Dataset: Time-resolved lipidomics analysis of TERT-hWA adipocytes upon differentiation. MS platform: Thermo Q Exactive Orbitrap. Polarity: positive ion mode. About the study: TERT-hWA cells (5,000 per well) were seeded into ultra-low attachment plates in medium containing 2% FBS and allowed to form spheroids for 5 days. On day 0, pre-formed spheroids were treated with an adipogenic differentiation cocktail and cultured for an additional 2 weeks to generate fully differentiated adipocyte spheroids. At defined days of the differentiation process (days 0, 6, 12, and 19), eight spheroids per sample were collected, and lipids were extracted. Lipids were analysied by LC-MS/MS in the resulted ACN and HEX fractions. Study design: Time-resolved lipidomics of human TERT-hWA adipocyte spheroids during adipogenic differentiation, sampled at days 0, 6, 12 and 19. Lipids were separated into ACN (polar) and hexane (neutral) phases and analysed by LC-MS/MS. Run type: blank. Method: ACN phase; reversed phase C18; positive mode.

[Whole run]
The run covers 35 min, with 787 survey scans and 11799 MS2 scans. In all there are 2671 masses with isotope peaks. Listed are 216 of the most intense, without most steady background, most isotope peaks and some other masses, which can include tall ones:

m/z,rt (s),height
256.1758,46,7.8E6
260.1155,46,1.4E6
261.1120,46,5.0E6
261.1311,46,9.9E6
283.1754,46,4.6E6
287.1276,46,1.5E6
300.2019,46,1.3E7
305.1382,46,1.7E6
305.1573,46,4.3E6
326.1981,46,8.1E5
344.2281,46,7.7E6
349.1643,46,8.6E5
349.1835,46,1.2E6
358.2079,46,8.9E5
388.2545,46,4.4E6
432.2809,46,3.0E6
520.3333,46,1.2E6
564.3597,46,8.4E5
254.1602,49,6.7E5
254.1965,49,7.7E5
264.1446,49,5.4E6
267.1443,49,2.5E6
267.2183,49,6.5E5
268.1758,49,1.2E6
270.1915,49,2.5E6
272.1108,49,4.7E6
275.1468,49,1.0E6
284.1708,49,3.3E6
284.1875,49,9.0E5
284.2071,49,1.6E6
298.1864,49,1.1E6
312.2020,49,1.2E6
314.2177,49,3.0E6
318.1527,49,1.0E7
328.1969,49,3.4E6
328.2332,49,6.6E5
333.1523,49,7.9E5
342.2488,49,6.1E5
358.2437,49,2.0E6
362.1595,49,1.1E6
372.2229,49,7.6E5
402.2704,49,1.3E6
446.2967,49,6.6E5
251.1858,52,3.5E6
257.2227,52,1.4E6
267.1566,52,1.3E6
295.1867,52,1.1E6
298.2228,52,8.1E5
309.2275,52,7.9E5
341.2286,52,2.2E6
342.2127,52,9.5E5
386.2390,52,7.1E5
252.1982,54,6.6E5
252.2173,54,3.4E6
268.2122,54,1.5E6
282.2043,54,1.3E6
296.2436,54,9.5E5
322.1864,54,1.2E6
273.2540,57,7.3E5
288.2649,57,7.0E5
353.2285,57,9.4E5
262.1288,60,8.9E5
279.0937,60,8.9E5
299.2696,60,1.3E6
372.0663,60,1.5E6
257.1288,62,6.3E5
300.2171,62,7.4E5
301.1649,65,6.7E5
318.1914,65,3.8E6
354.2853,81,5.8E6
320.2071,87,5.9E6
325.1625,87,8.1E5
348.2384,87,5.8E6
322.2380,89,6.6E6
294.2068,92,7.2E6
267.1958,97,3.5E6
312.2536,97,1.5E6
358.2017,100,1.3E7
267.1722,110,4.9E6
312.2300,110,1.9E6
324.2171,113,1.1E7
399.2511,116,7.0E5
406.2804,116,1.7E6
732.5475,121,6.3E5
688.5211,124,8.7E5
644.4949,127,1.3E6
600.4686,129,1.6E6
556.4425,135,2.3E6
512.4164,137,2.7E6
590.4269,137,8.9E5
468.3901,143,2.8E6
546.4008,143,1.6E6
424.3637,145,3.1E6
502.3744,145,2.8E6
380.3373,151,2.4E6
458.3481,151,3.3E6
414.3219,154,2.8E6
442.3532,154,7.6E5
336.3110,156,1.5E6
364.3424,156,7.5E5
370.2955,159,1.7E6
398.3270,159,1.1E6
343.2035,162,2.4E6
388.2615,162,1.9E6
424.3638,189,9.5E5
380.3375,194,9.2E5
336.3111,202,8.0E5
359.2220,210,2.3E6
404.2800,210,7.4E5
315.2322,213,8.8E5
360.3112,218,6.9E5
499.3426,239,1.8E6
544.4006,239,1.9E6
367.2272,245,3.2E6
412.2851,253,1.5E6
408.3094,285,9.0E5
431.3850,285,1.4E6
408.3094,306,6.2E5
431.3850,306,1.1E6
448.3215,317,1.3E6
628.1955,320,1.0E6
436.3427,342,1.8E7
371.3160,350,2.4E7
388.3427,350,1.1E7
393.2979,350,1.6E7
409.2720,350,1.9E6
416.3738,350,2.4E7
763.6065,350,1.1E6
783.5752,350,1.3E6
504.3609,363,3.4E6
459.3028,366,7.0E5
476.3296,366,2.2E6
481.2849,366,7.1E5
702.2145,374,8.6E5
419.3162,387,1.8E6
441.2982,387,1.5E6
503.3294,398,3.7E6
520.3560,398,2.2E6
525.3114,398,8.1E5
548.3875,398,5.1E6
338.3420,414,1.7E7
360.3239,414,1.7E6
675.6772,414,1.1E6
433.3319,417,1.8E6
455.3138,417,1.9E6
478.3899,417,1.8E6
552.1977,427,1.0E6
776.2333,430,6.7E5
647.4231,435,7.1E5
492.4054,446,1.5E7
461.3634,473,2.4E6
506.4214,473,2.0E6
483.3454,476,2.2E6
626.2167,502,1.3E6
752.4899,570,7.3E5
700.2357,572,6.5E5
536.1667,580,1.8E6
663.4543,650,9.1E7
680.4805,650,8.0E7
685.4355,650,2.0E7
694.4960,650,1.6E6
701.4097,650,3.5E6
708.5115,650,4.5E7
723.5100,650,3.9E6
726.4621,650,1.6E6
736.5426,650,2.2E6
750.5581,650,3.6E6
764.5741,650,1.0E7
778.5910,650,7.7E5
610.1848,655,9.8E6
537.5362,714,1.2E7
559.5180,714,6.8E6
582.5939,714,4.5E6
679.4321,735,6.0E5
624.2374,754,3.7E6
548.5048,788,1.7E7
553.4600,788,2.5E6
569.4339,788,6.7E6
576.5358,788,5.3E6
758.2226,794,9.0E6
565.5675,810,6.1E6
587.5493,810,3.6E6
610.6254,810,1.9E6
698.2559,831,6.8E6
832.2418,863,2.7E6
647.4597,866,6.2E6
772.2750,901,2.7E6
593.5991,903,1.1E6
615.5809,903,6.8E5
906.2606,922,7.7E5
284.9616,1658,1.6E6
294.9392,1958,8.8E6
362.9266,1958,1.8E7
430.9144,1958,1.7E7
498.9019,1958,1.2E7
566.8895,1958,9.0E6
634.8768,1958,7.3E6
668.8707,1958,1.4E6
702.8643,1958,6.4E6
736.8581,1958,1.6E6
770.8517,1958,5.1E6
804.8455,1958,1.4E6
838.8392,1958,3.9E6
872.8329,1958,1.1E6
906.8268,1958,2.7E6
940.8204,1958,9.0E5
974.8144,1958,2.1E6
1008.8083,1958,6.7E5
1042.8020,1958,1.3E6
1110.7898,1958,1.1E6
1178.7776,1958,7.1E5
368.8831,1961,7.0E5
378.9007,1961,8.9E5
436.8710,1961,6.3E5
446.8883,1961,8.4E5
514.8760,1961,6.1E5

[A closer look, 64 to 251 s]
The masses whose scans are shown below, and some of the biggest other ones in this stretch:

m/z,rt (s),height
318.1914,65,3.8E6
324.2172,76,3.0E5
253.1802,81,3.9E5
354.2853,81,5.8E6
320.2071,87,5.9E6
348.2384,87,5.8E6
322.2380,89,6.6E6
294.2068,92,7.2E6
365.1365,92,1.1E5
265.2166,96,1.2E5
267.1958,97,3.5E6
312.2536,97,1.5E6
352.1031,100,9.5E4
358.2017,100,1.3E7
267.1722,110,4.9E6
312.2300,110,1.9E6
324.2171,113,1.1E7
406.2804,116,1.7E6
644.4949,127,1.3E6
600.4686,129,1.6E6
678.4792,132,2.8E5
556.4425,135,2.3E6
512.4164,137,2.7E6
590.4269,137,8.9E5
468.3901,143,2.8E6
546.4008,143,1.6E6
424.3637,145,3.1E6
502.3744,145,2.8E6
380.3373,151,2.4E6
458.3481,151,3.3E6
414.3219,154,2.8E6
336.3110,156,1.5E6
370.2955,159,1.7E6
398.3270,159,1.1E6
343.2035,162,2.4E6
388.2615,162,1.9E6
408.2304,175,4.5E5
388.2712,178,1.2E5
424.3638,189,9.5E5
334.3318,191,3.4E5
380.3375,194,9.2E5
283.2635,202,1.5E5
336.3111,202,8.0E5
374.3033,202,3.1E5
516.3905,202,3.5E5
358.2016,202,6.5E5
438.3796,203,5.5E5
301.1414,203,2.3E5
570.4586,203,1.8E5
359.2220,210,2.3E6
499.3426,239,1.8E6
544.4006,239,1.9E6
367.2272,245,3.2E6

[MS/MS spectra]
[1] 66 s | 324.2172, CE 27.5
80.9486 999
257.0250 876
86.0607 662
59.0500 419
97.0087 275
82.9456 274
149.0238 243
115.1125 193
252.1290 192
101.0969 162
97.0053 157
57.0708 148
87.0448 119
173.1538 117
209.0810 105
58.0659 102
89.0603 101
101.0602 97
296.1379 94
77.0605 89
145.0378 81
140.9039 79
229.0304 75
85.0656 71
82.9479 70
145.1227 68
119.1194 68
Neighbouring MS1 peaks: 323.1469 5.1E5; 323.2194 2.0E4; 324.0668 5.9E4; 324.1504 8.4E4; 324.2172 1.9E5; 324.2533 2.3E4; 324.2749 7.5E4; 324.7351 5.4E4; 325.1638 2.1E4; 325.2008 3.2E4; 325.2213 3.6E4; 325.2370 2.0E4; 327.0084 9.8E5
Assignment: Composition C18H30NO4+; not identified further. This scan alone may not settle the call. The spectrum may be mixed.

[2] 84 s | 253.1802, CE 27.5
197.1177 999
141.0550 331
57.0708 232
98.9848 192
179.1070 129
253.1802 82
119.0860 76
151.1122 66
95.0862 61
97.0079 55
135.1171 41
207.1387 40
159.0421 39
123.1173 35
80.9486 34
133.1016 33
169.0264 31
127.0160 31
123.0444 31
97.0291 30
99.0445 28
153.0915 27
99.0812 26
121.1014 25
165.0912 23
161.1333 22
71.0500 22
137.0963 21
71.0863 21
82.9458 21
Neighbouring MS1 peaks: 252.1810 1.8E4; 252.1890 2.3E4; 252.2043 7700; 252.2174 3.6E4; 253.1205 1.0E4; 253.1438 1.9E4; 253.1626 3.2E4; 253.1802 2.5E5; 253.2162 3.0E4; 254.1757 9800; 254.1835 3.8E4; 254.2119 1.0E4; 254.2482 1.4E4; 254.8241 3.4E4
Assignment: Ion C15H25O3+, likely [M+H]+ of C15H24O3; structure open. Confidence 0.89.
Peak assignments:
- m/z 57.0708 C4H9+
- m/z 95.0862 C7H11+
- m/z 119.0860 C9H11+
- m/z 135.1171 C10H15+
- m/z 141.0550 C7H9O3+
- m/z 151.1122 C10H15O+
- m/z 179.1070 C11H15O2+ (loss of C4H10O)
- m/z 197.1177 C11H17O3+ (loss of C4H8)
- m/z 253.1802 C15H25O3+ (precursor)
Chance of each structure for C15H24O3 [M+H]+:
- 5,7-ditert-butyl-8-oxabicyclo[3.2.1]octane-3,6-dione, CC(C)(C)C1C(=O)C2(C(C)(C)C)CC(=O)CC1O2, p=0.09
- CC(C)(C)CC(=O)C=CC=CC(=O)OC(C)(C)C (in silico), p=0.04
- none of these, p=0.87

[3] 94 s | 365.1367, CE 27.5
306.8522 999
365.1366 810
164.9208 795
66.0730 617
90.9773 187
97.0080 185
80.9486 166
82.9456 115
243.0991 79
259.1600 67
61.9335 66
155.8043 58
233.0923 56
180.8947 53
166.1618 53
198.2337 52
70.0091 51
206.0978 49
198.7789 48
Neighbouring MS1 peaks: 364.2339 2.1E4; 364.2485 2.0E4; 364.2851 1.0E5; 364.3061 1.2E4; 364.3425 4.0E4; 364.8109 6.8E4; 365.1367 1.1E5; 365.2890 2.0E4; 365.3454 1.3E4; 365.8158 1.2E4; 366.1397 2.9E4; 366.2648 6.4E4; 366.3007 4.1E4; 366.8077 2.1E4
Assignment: Composition C20H22NaO5+; not identified further. Another ion of the same compound would help confirm this. Some main peaks are unassigned, so the spectrum may be mixed. The spectrum may be mixed.

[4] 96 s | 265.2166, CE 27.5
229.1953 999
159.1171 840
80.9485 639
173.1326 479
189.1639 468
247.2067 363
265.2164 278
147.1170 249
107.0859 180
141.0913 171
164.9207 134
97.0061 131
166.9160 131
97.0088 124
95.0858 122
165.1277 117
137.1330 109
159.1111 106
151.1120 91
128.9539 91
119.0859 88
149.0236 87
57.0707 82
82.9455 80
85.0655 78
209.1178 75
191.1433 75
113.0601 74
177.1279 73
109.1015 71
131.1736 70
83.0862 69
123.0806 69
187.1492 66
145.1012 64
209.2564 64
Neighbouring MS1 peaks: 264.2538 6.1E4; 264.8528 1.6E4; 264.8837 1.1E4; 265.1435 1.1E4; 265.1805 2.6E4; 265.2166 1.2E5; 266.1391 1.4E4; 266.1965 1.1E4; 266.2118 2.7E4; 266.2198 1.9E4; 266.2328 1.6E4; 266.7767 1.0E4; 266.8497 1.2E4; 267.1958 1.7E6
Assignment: Composition C17H29O2+; not identified further. Confidence 0.95.
Peak assignments:
- m/z 57.0707 C4H9+
- m/z 83.0862 C6H11+
- m/z 85.0655 C5H9O+
- m/z 95.0858 C7H11+
- m/z 107.0859 C8H11+
- m/z 109.1015 C8H13+
- m/z 113.0601 C6H9O2+
- m/z 119.0859 C9H11+
- m/z 123.0806 C8H11O+
- m/z 137.1330 C10H17+
- m/z 141.0913 C8H13O2+
- m/z 145.1012 C11H13+
- m/z 147.1170 C11H15+
- m/z 151.1120 C10H15O+
- m/z 165.1277 C11H17O+
- m/z 177.1279 C12H17O+ (loss of C5H12O)
- m/z 187.1492 C14H19+
- m/z 189.1639 C14H21+ (loss of C3H8O2)
- m/z 191.1433 C13H19O+ (loss of C4H10O)
- m/z 229.1953 C17H25+ (loss of 2 H2O)
- m/z 247.2067 C17H27O+ (loss of H2O)
- m/z 265.2164 C17H29O2+ (precursor)

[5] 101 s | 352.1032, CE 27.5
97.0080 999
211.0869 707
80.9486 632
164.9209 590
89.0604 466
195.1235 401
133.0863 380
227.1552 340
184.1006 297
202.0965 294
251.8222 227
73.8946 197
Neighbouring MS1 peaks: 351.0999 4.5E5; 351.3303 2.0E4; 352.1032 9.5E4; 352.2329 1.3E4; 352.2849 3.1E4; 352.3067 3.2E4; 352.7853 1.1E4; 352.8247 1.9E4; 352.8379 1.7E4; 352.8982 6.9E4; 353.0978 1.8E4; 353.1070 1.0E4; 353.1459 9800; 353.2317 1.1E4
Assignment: Fragments with one fitting formula: 133.0863 C6H13O3+, 89.0604 C4H9O2+. Commonly read as 133.0863 (polyethylene glycol unit), 89.0604 (polyethylene glycol unit), though other structures fit.

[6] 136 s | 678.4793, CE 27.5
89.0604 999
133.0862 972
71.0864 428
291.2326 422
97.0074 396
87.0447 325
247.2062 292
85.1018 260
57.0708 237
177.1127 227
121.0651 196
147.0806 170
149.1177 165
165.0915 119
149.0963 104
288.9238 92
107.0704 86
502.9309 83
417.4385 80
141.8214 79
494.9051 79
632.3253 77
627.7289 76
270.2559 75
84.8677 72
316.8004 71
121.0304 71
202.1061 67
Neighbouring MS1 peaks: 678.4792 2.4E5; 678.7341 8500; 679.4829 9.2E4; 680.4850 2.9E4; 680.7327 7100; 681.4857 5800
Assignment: Ion C35H68NO11+, likely [M+NH4]+ of C35H64O11; structure open. Confidence 0.96. Class: Phenol ethers.
Peak assignments:
- m/z 57.0708 C4H9+
- m/z 71.0864 C5H11+
- m/z 85.1018 C6H13+
- m/z 87.0447 C4H7O2+
- m/z 89.0604 C4H9O2+
- m/z 107.0704 C4H11O3+
- m/z 121.0651 C8H9O+
- m/z 133.0862 C6H13O3+
- m/z 147.0806 C10H11O+
- m/z 149.0963 C10H13O+
- m/z 149.1177 C7H17O3+
- m/z 165.0915 C10H13O2+
- m/z 177.1127 C8H17O4+
- m/z 247.2062 C17H27O+
- m/z 291.2326 C19H31O2+
Chance of each structure for C35H64O11 [M+NH4]+:
- CCCCCCCCCc1ccc(OCCOCCOCCOCCOCCOCCOCCOCCOCCOCCO)cc1, p=0.29
- CCCCCCC(C)(C)c1ccc(OCCOCCOCCOCCOCCOCCOCCOCCOCCOCCO)cc1, p=0.14
- CC(C)C(C)CC(C)(C)c1ccc(OCCOCCOCCOCCOCCOCCOCCOCCOCCOCCO)cc1, p=0.06
- CC(C)CCCCCCc1ccc(OCCOCCOCCOCCOCCOCCOCCOCCOCCOCCO)cc1, p=0.03
- none of these, p=0.48

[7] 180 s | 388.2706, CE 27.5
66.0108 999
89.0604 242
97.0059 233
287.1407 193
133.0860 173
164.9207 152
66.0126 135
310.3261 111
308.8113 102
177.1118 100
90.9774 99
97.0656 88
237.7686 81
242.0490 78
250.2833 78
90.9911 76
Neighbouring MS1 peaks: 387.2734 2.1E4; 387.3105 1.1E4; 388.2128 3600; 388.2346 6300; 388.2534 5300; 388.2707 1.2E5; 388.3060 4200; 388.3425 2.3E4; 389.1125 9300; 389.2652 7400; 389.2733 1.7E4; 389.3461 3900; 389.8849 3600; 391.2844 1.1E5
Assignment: Fragments with one fitting formula: 133.0860 C6H13O3+, 89.0604 C4H9O2+. Commonly read as 133.0860 (polyethylene glycol unit), 89.0604 (polyethylene glycol unit), though other structures fit.

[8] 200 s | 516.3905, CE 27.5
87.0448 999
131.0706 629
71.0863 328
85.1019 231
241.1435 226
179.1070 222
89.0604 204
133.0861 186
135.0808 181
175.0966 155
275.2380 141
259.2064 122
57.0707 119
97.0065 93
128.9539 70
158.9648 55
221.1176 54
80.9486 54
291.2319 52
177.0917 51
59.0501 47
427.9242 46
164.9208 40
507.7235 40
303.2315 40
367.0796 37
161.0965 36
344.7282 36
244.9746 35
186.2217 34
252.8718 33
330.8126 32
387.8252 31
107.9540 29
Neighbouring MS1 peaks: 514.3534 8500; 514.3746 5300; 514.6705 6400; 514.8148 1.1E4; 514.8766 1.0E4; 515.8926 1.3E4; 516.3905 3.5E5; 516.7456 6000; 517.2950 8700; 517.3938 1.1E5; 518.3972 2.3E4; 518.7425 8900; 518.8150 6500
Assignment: Best ion formula, uncertain: C28H54NO7+. Confidence 0.68.
Peak assignments:
- m/z 57.0707 C4H9+
- m/z 59.0501 C3H7O+
- m/z 71.0863 C5H11+
- m/z 85.1019 C6H13+
- m/z 87.0448 C4H7O2+
- m/z 131.0706 C6H11O3+
- m/z 135.0808 C9H11O+
- m/z 175.0966 C8H15O4+
- m/z 177.0917 C11H13O2+
- m/z 179.1070 C11H15O2+
- m/z 221.1176 C13H17O3+
- m/z 241.1435 C13H21O4+
- m/z 259.2064 C18H27O+
- m/z 275.2380 C19H31O+

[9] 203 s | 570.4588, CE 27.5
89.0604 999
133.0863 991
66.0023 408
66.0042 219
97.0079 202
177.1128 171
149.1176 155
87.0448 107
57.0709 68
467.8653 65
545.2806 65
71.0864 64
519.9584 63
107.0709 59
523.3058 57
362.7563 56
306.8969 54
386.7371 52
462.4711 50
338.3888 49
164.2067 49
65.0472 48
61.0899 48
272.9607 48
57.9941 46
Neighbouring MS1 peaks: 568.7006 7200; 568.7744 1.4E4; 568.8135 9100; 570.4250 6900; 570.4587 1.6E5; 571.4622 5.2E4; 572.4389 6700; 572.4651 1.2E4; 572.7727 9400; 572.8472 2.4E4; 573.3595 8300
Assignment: Ion C29H64NO9+, likely [M+NH4]+ of C29H60O9; structure open. Confidence 0.91. Class: Organooxygen compounds. This scan alone may not settle the call.
Peak assignments:
- m/z 57.0709 C4H9+
- m/z 71.0864 C5H11+
- m/z 87.0448 C4H7O2+
- m/z 89.0604 C4H9O2+
- m/z 107.0709 C4H11O3+
- m/z 133.0863 C6H13O3+
- m/z 149.1176 C7H17O3+
- m/z 177.1128 C8H17O4+
Chance of each structure for C29H60O9 [M+NH4]+:
- CCCCCCCCCCCCCOCCOCCOCCOCCOCCOCCOCCOCCO, p=0.43
- CC(C)CCCCCCCCCCOCCOCCOCCOCCOCCOCCOCCOCCO, p=0.06
- none of these, p=0.51

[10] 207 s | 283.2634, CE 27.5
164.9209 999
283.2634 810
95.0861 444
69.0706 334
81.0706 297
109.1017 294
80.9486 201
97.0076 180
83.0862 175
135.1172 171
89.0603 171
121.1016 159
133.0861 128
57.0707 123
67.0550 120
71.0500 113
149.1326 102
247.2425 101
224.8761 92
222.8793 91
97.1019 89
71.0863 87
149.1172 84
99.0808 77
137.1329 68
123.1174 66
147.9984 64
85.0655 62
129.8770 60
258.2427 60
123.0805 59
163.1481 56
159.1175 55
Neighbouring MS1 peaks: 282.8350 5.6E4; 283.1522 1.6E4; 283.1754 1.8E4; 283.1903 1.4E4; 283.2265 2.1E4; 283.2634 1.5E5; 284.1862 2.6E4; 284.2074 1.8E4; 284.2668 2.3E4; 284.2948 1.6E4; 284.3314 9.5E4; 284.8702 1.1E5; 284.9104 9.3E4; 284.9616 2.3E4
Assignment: Ion C18H35O2+, likely [M+H]+ of C18H34O2; structure open. Confidence 0.91.
Peak assignments:
- m/z 57.0707 C4H9+
- m/z 67.0550 C5H7+
- m/z 69.0706 C5H9+
- m/z 71.0500 C4H7O+
- m/z 71.0863 C5H11+
- m/z 81.0706 C6H9+
- m/z 83.0862 C6H11+
- m/z 85.0655 C5H9O+
- m/z 95.0861 C7H11+
- m/z 97.1019 C7H13+
- m/z 99.0808 C6H11O+
- m/z 109.1017 C8H13+
- m/z 121.1016 C9H13+
- m/z 123.0805 C8H11O+
- m/z 123.1174 C9H15+
- m/z 135.1172 C10H15+
- m/z 137.1329 C10H17+
- m/z 149.1326 C11H17+
- m/z 247.2425 C18H31+ (loss of 2 H2O)
- m/z 283.2634 C18H35O2+ (precursor)

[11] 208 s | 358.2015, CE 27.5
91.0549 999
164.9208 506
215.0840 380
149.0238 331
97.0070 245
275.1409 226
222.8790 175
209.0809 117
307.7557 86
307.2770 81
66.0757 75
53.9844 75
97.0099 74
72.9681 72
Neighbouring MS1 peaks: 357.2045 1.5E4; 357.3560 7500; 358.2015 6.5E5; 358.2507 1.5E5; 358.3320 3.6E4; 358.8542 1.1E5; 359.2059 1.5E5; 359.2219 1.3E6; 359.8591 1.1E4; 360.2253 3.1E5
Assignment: Best ion formula, uncertain: C21H28NO4+. This spectrum alone may not be enough to confirm it.

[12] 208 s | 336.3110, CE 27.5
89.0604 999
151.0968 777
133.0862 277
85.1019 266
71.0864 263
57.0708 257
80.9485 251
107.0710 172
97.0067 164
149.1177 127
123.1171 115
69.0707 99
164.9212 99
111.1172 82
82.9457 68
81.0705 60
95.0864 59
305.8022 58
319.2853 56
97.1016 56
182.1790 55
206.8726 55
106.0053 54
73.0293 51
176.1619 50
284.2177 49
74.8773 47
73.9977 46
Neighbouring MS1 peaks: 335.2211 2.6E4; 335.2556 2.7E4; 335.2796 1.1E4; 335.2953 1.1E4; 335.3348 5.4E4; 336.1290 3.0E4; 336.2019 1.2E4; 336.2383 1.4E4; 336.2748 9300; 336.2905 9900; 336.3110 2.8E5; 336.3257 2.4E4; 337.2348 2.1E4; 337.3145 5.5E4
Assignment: Likely Triethylene Glycol Monododecyl Ether, CCCCCCCCCCCCOCCOCCOCCO or a close isomer (C18H38O4, [M+NH4]+). Confidence 0.76. Class: Organooxygen compounds.
Peak assignments:
- m/z 57.0708 C4H9+
- m/z 69.0707 C5H9+
- m/z 71.0864 C5H11+
- m/z 73.0293 C3H5O2+
- m/z 81.0705 C6H9+
- m/z 85.1019 C6H13+
- m/z 95.0864 C7H11+
- m/z 97.1016 C7H13+
- m/z 107.0710 C4H11O3+
- m/z 111.1172 C8H15+
- m/z 123.1171 C9H15+
- m/z 149.1177 C7H17O3+
- m/z 151.0968 C6H15O4+
- m/z 319.2853 C18H39O4+ (loss of NH3)

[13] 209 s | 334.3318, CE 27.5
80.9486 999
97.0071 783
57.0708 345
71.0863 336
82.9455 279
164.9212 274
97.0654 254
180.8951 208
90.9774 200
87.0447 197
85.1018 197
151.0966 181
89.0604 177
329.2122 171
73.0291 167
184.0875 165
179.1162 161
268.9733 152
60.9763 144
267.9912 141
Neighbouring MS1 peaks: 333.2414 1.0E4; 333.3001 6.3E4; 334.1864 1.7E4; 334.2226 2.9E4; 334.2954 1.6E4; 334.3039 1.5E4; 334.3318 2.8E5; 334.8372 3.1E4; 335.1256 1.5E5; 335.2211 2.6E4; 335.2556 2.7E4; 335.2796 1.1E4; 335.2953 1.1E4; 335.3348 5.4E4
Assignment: Fragments with one fitting formula: 97.0654 C6H9O+, 89.0604 C4H9O2+, 87.0447 C4H7O2+, 85.1018 C6H13+. Commonly read as 89.0604 (polyethylene glycol unit), though other structures fit.

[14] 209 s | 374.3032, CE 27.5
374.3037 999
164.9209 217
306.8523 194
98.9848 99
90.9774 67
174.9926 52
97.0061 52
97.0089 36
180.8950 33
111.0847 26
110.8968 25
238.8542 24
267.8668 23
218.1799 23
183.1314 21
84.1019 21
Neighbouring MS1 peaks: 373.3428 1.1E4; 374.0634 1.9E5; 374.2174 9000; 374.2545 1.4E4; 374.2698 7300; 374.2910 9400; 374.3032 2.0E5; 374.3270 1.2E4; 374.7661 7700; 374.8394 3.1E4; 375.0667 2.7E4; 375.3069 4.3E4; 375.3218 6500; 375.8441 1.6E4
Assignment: Composition C22H41NNaO2+; not identified further. Another ion of the same compound would help confirm this. The spectrum may be mixed.

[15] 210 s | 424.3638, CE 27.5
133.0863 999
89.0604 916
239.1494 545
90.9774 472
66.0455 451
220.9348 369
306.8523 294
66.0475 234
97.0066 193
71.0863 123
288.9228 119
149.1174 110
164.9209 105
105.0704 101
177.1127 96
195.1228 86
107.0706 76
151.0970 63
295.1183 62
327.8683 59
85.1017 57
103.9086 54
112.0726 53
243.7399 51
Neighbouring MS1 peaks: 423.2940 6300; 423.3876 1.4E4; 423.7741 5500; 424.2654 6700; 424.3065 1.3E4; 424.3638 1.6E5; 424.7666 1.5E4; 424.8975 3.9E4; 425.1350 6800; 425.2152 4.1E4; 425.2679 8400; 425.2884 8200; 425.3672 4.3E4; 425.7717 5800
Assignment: [M+NH4]+ of C22H46O6; a weak lead is Laureth-5, CCCCCCCCCCCCOCCOCCOCCOCCOCCO or something close to it. Confidence 0.58. Class: Organooxygen compounds.
Peak assignments:
- m/z 71.0863 C5H11+
- m/z 85.1017 C6H13+
- m/z 105.0704 C8H9+
- m/z 107.0706 C4H11O3+
- m/z 149.1174 C7H17O3+
- m/z 151.0970 C6H15O4+
- m/z 195.1228 C8H19O5+
- m/z 239.1494 C10H23O6+

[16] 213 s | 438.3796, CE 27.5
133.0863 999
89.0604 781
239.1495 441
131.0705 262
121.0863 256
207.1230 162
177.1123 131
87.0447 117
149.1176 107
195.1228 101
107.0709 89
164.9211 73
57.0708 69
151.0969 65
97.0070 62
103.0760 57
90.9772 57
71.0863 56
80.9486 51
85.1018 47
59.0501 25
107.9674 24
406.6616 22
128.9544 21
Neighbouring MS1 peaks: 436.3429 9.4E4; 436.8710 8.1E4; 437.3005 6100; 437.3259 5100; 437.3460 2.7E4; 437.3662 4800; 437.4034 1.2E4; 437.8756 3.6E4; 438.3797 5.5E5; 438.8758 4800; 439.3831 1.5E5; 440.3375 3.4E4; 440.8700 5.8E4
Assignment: Ion C23H52NO6+, likely [M+NH4]+ of C23H48O6; structure open. Confidence 0.85. Class: Organooxygen compounds.
Peak assignments:
- m/z 57.0708 C4H9+
- m/z 71.0863 C5H11+
- m/z 85.1018 C6H13+
- m/z 87.0447 C4H7O2+
- m/z 103.0760 C5H11O2+
- m/z 107.0709 C4H11O3+
- m/z 121.0863 C5H13O3+
- m/z 131.0705 C6H11O3+
- m/z 149.1176 C7H17O3+
- m/z 151.0969 C6H15O4+
- m/z 195.1228 C8H19O5+
- m/z 207.1230 C9H19O5+
- m/z 239.1495 C10H23O6+
Chance of each structure for C23H48O6 [M+NH4]+:
- 2-[2-[2-[2-(2-tridecoxyethoxy)ethoxy]ethoxy]ethoxy]ethanol, CCCCCCCCCCCCCOCCOCCOCCOCCOCCO, p=0.13
- CCCCCCCCCCCC(C)OCCOCCOCCOCCOCCO (in silico), p=0.08
- CCCCCCCC(CCCCC)OCCOCCOCCOCCOCCO, p=0.03
- none of these, p=0.76

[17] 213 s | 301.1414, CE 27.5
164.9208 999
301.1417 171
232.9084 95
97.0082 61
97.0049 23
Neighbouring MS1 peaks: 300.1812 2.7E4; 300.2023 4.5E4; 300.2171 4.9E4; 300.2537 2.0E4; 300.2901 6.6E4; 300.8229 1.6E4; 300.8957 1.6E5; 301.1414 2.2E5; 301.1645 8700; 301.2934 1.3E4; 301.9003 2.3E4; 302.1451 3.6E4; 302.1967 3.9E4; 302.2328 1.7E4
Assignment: Composition C16H22NaO4+; not identified further. Another ion of the same compound would help confirm this. Some main peaks are unassigned, so the spectrum may be mixed. The spectrum may be mixed.

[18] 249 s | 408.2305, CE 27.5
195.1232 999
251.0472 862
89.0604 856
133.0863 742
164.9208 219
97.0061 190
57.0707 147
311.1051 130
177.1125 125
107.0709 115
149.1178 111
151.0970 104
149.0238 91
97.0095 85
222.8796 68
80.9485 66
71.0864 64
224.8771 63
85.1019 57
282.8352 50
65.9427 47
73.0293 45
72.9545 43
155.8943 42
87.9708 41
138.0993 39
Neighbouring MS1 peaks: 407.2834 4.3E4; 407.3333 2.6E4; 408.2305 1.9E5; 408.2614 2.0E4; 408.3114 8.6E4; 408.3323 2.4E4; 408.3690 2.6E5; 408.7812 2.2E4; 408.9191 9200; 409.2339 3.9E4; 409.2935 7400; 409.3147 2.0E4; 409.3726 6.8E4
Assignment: Fragments with one fitting formula: 151.0970 C6H15O4+, 149.1178 C7H17O3+, 133.0863 C6H13O3+, 107.0709 C4H11O3+, 89.0604 C4H9O2+, 85.1019 C6H13+. Commonly read as 133.0863 (polyethylene glycol unit), 89.0604 (polyethylene glycol unit), though other structures fit. The spectrum may be mixed.

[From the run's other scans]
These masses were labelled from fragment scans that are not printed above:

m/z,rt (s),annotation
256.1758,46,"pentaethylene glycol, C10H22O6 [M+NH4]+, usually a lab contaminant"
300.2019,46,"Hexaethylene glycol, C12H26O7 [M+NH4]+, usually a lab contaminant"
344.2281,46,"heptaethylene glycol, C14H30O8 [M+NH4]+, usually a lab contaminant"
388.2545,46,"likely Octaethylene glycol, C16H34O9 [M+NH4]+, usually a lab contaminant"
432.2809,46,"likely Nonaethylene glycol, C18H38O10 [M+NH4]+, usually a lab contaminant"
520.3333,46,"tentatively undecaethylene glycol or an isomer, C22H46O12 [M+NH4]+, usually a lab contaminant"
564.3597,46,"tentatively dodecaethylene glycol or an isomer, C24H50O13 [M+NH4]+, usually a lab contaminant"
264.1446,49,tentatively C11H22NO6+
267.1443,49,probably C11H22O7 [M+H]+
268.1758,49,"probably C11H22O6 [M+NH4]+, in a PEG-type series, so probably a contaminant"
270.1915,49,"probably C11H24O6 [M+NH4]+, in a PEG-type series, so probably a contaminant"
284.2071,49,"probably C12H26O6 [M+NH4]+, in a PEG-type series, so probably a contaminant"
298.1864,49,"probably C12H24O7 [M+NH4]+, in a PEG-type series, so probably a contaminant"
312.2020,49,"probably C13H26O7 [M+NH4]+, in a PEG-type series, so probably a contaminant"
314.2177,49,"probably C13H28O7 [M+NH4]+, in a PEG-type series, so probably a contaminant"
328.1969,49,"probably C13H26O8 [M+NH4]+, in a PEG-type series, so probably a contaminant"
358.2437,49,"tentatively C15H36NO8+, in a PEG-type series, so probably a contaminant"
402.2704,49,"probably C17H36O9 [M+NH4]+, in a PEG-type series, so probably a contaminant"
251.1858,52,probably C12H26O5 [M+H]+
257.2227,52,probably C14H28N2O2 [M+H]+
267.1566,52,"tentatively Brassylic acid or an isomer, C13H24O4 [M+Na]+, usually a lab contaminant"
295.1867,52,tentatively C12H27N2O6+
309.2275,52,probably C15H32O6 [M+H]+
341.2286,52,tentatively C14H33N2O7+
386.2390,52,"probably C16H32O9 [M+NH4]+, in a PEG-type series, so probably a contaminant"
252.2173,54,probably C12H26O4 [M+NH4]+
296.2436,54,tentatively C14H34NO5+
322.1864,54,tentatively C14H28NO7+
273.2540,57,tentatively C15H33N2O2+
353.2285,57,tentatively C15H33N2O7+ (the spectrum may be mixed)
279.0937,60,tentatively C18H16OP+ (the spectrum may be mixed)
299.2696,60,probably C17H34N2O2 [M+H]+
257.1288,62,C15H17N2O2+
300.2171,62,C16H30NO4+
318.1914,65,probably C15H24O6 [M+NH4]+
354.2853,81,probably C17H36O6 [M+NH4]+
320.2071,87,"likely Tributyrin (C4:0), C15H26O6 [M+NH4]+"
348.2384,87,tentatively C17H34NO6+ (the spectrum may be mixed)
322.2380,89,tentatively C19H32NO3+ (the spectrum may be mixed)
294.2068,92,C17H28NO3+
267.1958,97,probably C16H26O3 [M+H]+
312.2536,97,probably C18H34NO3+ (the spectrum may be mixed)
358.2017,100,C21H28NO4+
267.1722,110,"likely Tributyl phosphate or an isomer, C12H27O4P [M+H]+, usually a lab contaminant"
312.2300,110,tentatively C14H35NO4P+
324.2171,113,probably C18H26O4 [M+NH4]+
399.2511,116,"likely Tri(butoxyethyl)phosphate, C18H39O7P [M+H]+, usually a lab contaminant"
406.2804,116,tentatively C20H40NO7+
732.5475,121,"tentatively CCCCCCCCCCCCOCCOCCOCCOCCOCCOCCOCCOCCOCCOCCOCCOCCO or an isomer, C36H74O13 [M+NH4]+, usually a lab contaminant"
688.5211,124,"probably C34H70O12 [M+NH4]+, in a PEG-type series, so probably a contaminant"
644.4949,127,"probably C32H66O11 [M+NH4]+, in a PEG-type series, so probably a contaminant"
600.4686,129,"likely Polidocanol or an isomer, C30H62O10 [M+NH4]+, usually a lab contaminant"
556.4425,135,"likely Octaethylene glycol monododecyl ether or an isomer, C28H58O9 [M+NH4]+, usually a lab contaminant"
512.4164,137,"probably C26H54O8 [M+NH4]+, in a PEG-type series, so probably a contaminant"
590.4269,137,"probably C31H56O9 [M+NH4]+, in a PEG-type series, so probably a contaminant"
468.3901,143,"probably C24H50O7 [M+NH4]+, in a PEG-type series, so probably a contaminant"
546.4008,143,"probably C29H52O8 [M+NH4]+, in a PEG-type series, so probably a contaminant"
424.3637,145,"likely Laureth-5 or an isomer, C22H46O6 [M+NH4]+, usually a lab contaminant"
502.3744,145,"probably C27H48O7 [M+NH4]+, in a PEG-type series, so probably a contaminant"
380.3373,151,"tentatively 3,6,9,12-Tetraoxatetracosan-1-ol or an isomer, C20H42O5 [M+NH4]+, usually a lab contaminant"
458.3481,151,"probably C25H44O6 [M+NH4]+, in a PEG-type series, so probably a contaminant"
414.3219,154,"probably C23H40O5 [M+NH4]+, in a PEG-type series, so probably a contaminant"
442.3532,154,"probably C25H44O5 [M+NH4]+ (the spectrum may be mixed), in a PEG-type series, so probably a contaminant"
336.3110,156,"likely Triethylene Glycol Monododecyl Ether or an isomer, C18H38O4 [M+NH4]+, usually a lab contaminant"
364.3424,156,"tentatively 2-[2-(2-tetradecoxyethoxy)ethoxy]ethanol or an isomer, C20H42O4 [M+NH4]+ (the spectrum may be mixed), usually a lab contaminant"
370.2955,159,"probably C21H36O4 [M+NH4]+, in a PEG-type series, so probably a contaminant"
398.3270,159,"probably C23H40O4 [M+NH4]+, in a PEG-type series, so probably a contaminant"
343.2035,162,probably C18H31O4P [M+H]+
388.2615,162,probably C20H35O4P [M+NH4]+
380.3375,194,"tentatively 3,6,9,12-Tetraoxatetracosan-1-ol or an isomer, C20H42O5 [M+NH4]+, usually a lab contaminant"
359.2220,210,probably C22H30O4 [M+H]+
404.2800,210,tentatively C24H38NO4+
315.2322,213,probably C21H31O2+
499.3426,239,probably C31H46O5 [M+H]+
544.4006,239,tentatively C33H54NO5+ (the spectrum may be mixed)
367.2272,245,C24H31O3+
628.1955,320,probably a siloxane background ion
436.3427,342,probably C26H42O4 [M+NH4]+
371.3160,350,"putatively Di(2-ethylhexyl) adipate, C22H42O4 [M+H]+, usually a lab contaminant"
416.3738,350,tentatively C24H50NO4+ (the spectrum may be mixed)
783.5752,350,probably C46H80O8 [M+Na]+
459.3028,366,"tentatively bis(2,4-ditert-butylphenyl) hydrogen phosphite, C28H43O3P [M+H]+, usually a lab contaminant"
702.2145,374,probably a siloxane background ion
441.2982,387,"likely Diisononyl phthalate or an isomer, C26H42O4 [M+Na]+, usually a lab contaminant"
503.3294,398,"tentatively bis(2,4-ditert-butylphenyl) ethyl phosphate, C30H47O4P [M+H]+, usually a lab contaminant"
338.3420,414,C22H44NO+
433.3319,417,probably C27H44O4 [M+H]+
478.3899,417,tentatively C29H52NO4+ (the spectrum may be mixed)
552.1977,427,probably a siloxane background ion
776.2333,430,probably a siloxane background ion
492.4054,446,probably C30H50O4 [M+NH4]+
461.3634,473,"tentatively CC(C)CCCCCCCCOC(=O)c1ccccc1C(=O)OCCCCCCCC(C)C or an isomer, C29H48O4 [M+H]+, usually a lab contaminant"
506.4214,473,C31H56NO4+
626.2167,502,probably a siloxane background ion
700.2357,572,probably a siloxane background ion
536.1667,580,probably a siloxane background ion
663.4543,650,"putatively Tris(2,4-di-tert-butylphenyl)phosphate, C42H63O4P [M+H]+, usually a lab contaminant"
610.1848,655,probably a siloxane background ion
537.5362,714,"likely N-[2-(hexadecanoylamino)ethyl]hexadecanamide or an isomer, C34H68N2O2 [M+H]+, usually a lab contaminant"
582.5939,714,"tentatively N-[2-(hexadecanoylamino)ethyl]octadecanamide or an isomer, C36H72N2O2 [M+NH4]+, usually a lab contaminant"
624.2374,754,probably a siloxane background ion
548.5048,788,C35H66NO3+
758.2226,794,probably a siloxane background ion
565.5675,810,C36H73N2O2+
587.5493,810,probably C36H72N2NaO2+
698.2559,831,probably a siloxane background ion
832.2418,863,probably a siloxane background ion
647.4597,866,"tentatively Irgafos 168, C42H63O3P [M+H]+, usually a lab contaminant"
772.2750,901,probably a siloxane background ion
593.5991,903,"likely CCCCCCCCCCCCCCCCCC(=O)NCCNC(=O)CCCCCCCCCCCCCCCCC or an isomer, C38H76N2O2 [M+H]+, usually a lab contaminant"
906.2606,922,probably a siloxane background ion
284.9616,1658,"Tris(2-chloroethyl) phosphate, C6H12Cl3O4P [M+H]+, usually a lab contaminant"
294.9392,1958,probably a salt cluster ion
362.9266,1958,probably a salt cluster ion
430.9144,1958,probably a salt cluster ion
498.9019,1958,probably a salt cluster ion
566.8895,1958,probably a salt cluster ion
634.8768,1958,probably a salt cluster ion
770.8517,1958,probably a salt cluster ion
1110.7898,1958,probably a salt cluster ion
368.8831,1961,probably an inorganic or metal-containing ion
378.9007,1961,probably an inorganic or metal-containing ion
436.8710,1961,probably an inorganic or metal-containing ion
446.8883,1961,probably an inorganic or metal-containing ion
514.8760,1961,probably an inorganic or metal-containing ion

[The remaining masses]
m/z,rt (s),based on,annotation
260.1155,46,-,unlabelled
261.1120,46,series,"probably a PEG-type polymer or detergent, one of a series with steps of C2H4O"
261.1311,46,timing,"probably [M+Na]+ of the molecule that gives 256.1758 (pentaethylene glycol), usually a lab contaminant"
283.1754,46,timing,"probably [M+H]+ of the molecule that gives 300.2019 (Hexaethylene glycol), usually a lab contaminant"
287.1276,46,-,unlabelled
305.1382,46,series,"probably a PEG-type polymer or detergent, one of a series with steps of C2H4O"
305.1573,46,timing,"probably [M+Na]+ of the molecule that gives 300.2019 (Hexaethylene glycol), usually a lab contaminant"
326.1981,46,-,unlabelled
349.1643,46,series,"probably a PEG-type polymer or detergent, one of a series with steps of C2H4O"
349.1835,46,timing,"probably [M+Na]+ of the molecule that gives 344.2281 (heptaethylene glycol), usually a lab contaminant"
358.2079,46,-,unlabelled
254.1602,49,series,"probably a PEG-type polymer or detergent, one of a series with steps of C2H4O"
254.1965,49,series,"probably a PEG-type polymer or detergent, one of a series with steps of C2H4O"
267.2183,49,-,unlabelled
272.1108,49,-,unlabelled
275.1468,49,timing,"probably [M+Na]+ of the molecule that gives 270.1915 (C11H24O6), in a PEG-type series, so probably a contaminant"
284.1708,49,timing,probably [M+NH4]+ of the molecule that gives 267.1443 (C11H22O7)
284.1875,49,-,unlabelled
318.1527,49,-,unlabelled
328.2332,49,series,"probably a PEG-type polymer or detergent, one of a series with steps of C2H4O"
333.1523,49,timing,"probably [M+Na]+ of the molecule that gives 328.1969 (C13H26O8), in a PEG-type series, so probably a contaminant"
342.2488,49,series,"probably a PEG-type polymer or detergent, one of a series with steps of C2H4O"
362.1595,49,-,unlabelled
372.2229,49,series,"probably a PEG-type polymer or detergent, one of a series with steps of C2H4O"
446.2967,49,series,"probably a PEG-type polymer or detergent, one of a series with steps of C2H4O"
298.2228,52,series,"probably a PEG-type polymer or detergent, one of a series with steps of C2H4O"
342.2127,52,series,"probably a PEG-type polymer or detergent, one of a series with steps of C2H4O"
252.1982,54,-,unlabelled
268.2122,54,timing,probably [M+NH4]+ of the molecule that gives 251.1858 (C12H26O5)
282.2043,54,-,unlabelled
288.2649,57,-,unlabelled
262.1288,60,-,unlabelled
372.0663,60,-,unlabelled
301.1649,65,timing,probably [M+H]+ of the molecule that gives 318.1914 (C15H24O6)
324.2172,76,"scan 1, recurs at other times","probably C18H30NO4+ (the spectrum may be mixed) (perhaps background, or a peak's tail)"
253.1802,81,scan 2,probably C15H24O3 [M+H]+
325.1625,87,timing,probably [M+Na]+ of the molecule that gives 320.2071 (likely Tributyrin (C4:0))
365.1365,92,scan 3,probably C20H22NaO5+ (the spectrum may be mixed)
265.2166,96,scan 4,C17H29O2+
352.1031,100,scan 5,unlabelled
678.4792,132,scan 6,"probably C35H64O11 [M+NH4]+, in a PEG-type series, so probably a contaminant"
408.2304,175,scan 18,unlabelled
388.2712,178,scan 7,unlabelled
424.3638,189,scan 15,"tentatively Laureth-5 or an isomer, C22H46O6 [M+NH4]+, usually a lab contaminant"
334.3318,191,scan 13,unlabelled
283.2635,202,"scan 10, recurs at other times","probably C18H34O2 [M+H]+ (perhaps background, or a peak's tail)"
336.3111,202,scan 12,"likely Triethylene Glycol Monododecyl Ether or an isomer, C18H38O4 [M+NH4]+, usually a lab contaminant"
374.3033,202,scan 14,probably C22H41NNaO2+ (the spectrum may be mixed)
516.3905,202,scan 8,"tentatively C28H54NO7+, in a PEG-type series, so probably a contaminant"
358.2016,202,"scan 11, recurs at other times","tentatively C21H28NO4+ (perhaps background, or a peak's tail)"
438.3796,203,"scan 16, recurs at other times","probably C23H48O6 [M+NH4]+ (perhaps background, or a peak's tail)"
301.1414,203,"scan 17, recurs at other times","probably C16H22NaO4+ (the spectrum may be mixed) (perhaps background, or a peak's tail)"
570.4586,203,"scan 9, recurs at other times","probably C29H60O9 [M+NH4]+ (perhaps background, or a peak's tail)"
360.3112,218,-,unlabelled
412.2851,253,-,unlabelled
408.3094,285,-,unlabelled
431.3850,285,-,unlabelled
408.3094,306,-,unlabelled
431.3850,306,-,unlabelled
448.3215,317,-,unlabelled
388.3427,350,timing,"probably [M+NH4]+ of the molecule that gives 371.3160 (putatively Di(2-ethylhexyl) adipate), usually a lab contaminant"
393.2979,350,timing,"probably [M+Na]+ of the molecule that gives 371.3160 (putatively Di(2-ethylhexyl) adipate), usually a lab contaminant"
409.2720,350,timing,"probably [M+K]+ of the molecule that gives 371.3160 (putatively Di(2-ethylhexyl) adipate), usually a lab contaminant"
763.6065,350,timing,"probably [2M+Na]+ of the molecule that gives 371.3160 (putatively Di(2-ethylhexyl) adipate), usually a lab contaminant"
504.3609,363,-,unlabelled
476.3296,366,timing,"probably [M+NH4]+ of the molecule that gives 459.3028 (C28H43O3P), usually a lab contaminant"
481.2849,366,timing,"probably [M+Na]+ of the molecule that gives 459.3028 (C28H43O3P), usually a lab contaminant"
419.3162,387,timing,"probably [M+H]+ of the molecule that gives 441.2982 (likely Diisononyl phthalate or an isomer), usually a lab contaminant"
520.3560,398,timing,"probably [M+NH4]+ of the molecule that gives 503.3294 (tentatively bis(2,4-ditert-butylphenyl) ethyl phosphate), usually a lab contaminant"
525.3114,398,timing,"probably [M+Na]+ of the molecule that gives 503.3294 (tentatively bis(2,4-ditert-butylphenyl) ethyl phosphate), usually a lab contaminant"
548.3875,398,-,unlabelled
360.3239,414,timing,probably [M+Na]+ of the molecule that gives 338.3420 (C22H43NO)
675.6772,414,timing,probably [2M+H]+ of the molecule that gives 338.3420 (C22H43NO)
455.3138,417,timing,probably [M+Na]+ of the molecule that gives 433.3319 (C27H44O4)
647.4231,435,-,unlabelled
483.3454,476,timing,"probably [M+Na]+ of the molecule that gives 461.3634 (C29H48O4), usually a lab contaminant"
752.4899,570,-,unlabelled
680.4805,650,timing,"probably [M+NH4]+ of the molecule that gives 663.4543 (putatively Tris(2,4-di-tert-butylphenyl)phosphate), usually a lab contaminant"
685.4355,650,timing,"probably [M+Na]+ of the molecule that gives 663.4543 (putatively Tris(2,4-di-tert-butylphenyl)phosphate), usually a lab contaminant"
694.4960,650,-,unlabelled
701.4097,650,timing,"probably [M+K]+ of the molecule that gives 663.4543 (putatively Tris(2,4-di-tert-butylphenyl)phosphate), usually a lab contaminant"
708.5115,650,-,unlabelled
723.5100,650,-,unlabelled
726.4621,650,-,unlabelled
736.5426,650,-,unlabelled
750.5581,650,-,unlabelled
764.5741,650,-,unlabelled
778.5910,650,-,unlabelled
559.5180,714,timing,"probably [M+Na]+ of the molecule that gives 537.5362 (likely N-[2-(hexadecanoylamino)ethyl]hexadecanamide or an isomer), usually a lab contaminant"
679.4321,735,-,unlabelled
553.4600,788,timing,probably [M+Na]+ of the molecule that gives 548.5048 (C35H62O3)
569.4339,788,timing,probably [M+K]+ of the molecule that gives 548.5048 (C35H62O3)
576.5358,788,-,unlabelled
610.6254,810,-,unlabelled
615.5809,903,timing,"probably [M+Na]+ of the molecule that gives 593.5991 (C38H76N2O2), usually a lab contaminant"
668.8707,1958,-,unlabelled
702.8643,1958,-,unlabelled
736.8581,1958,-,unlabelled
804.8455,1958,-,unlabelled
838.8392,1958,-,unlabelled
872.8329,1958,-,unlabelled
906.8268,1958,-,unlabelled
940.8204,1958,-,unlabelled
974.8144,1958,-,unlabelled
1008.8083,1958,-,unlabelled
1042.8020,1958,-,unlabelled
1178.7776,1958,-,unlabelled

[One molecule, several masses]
- At 46 s, 3 masses probably come from one molecule, Hexaethylene glycol (C12H26O7), usually a lab contaminant: 300.2019 [M+NH4]+, 283.1754 [M+H]+ and 305.1573 [M+Na]+.
- At 46 s, 2 masses probably come from one molecule, pentaethylene glycol (C10H22O6), usually a lab contaminant: 256.1758 [M+NH4]+ and 261.1311 [M+Na]+.
- At 46 s, 2 masses probably come from one molecule, heptaethylene glycol (C14H30O8), usually a lab contaminant: 344.2281 [M+NH4]+ and 349.1835 [M+Na]+.
- At 49 s, 2 masses probably come from one molecule, C13H26O8, in a PEG-type series, so probably a contaminant: 328.1969 [M+NH4]+ and 333.1523 [M+Na]+.
- At 49 s, 2 masses probably come from one molecule, C11H24O6, in a PEG-type series, so probably a contaminant: 270.1915 [M+NH4]+ and 275.1468 [M+Na]+.
- At 49 s, 2 masses probably come from one molecule, C11H22O7: 267.1443 [M+H]+ and 284.1708 [M+NH4]+.
- At 52 s, 2 masses probably come from one molecule, C12H26O5: 251.1858 [M+H]+ and 268.2122 [M+NH4]+.
- At 65 s, 2 masses probably come from one molecule, C15H24O6: 318.1914 [M+NH4]+ and 301.1649 [M+H]+.
- At 87 s, 2 masses probably come from one molecule, likely Tributyrin (C4:0) (C15H26O6): 320.2071 [M+NH4]+ and 325.1625 [M+Na]+.
- At 350 s, 5 masses probably come from one molecule, putatively Di(2-ethylhexyl) adipate (C22H42O4), usually a lab contaminant: 371.3160 [M+H]+, 393.2979 [M+Na]+, 388.3427 [M+NH4]+, 409.2720 [M+K]+ and 763.6065 [2M+Na]+.
- At 366 s, 3 masses probably come from one molecule, tentatively bis(2,4-ditert-butylphenyl) hydrogen phosphite (C28H43O3P), usually a lab contaminant: 459.3028 [M+H]+, 481.2849 [M+Na]+ and 476.3296 [M+NH4]+.
- At 387 s, 2 masses probably come from one molecule, likely Diisononyl phthalate or an isomer (C26H42O4), usually a lab contaminant: 441.2982 [M+Na]+ and 419.3162 [M+H]+.
- At 398 s, 3 masses probably come from one molecule, tentatively bis(2,4-ditert-butylphenyl) ethyl phosphate (C30H47O4P), usually a lab contaminant: 503.3294 [M+H]+, 525.3114 [M+Na]+ and 520.3560 [M+NH4]+.
- At 414 s, 3 masses probably come from one molecule, C22H43NO: 338.3420 [M+H]+, 360.3239 [M+Na]+ and 675.6772 [2M+H]+.
- At 417 s, 2 masses probably come from one molecule, C27H44O4: 433.3319 [M+H]+ and 455.3138 [M+Na]+.
- At 473 s, 2 masses probably come from one molecule, tentatively CC(C)CCCCCCCCOC(=O)c1ccccc1C(=O)OCCCCCCCC(C)C or an isomer (C29H48O4), usually a lab contaminant: 461.3634 [M+H]+ and 483.3454 [M+Na]+.
- At 650 s, 4 masses probably come from one molecule, putatively Tris(2,4-di-tert-butylphenyl)phosphate (C42H63O4P), usually a lab contaminant: 663.4543 [M+H]+, 685.4355 [M+Na]+, 680.4805 [M+NH4]+ and 701.4097 [M+K]+.
- At 714 s, 2 masses probably come from one molecule, likely N-[2-(hexadecanoylamino)ethyl]hexadecanamide or an isomer (C34H68N2O2), usually a lab contaminant: 537.5362 [M+H]+ and 559.5180 [M+Na]+.
- At 788 s, 3 masses probably come from one molecule, C35H62O3: 548.5048 [M+NH4]+, 553.4600 [M+Na]+ and 569.4339 [M+K]+.
- At 903 s, 2 masses probably come from one molecule, likely CCCCCCCCCCCCCCCCCC(=O)NCCNC(=O)CCCCCCCCCCCCCCCCC or an isomer (C38H76N2O2), usually a lab contaminant: 593.5991 [M+H]+ and 615.5809 [M+Na]+.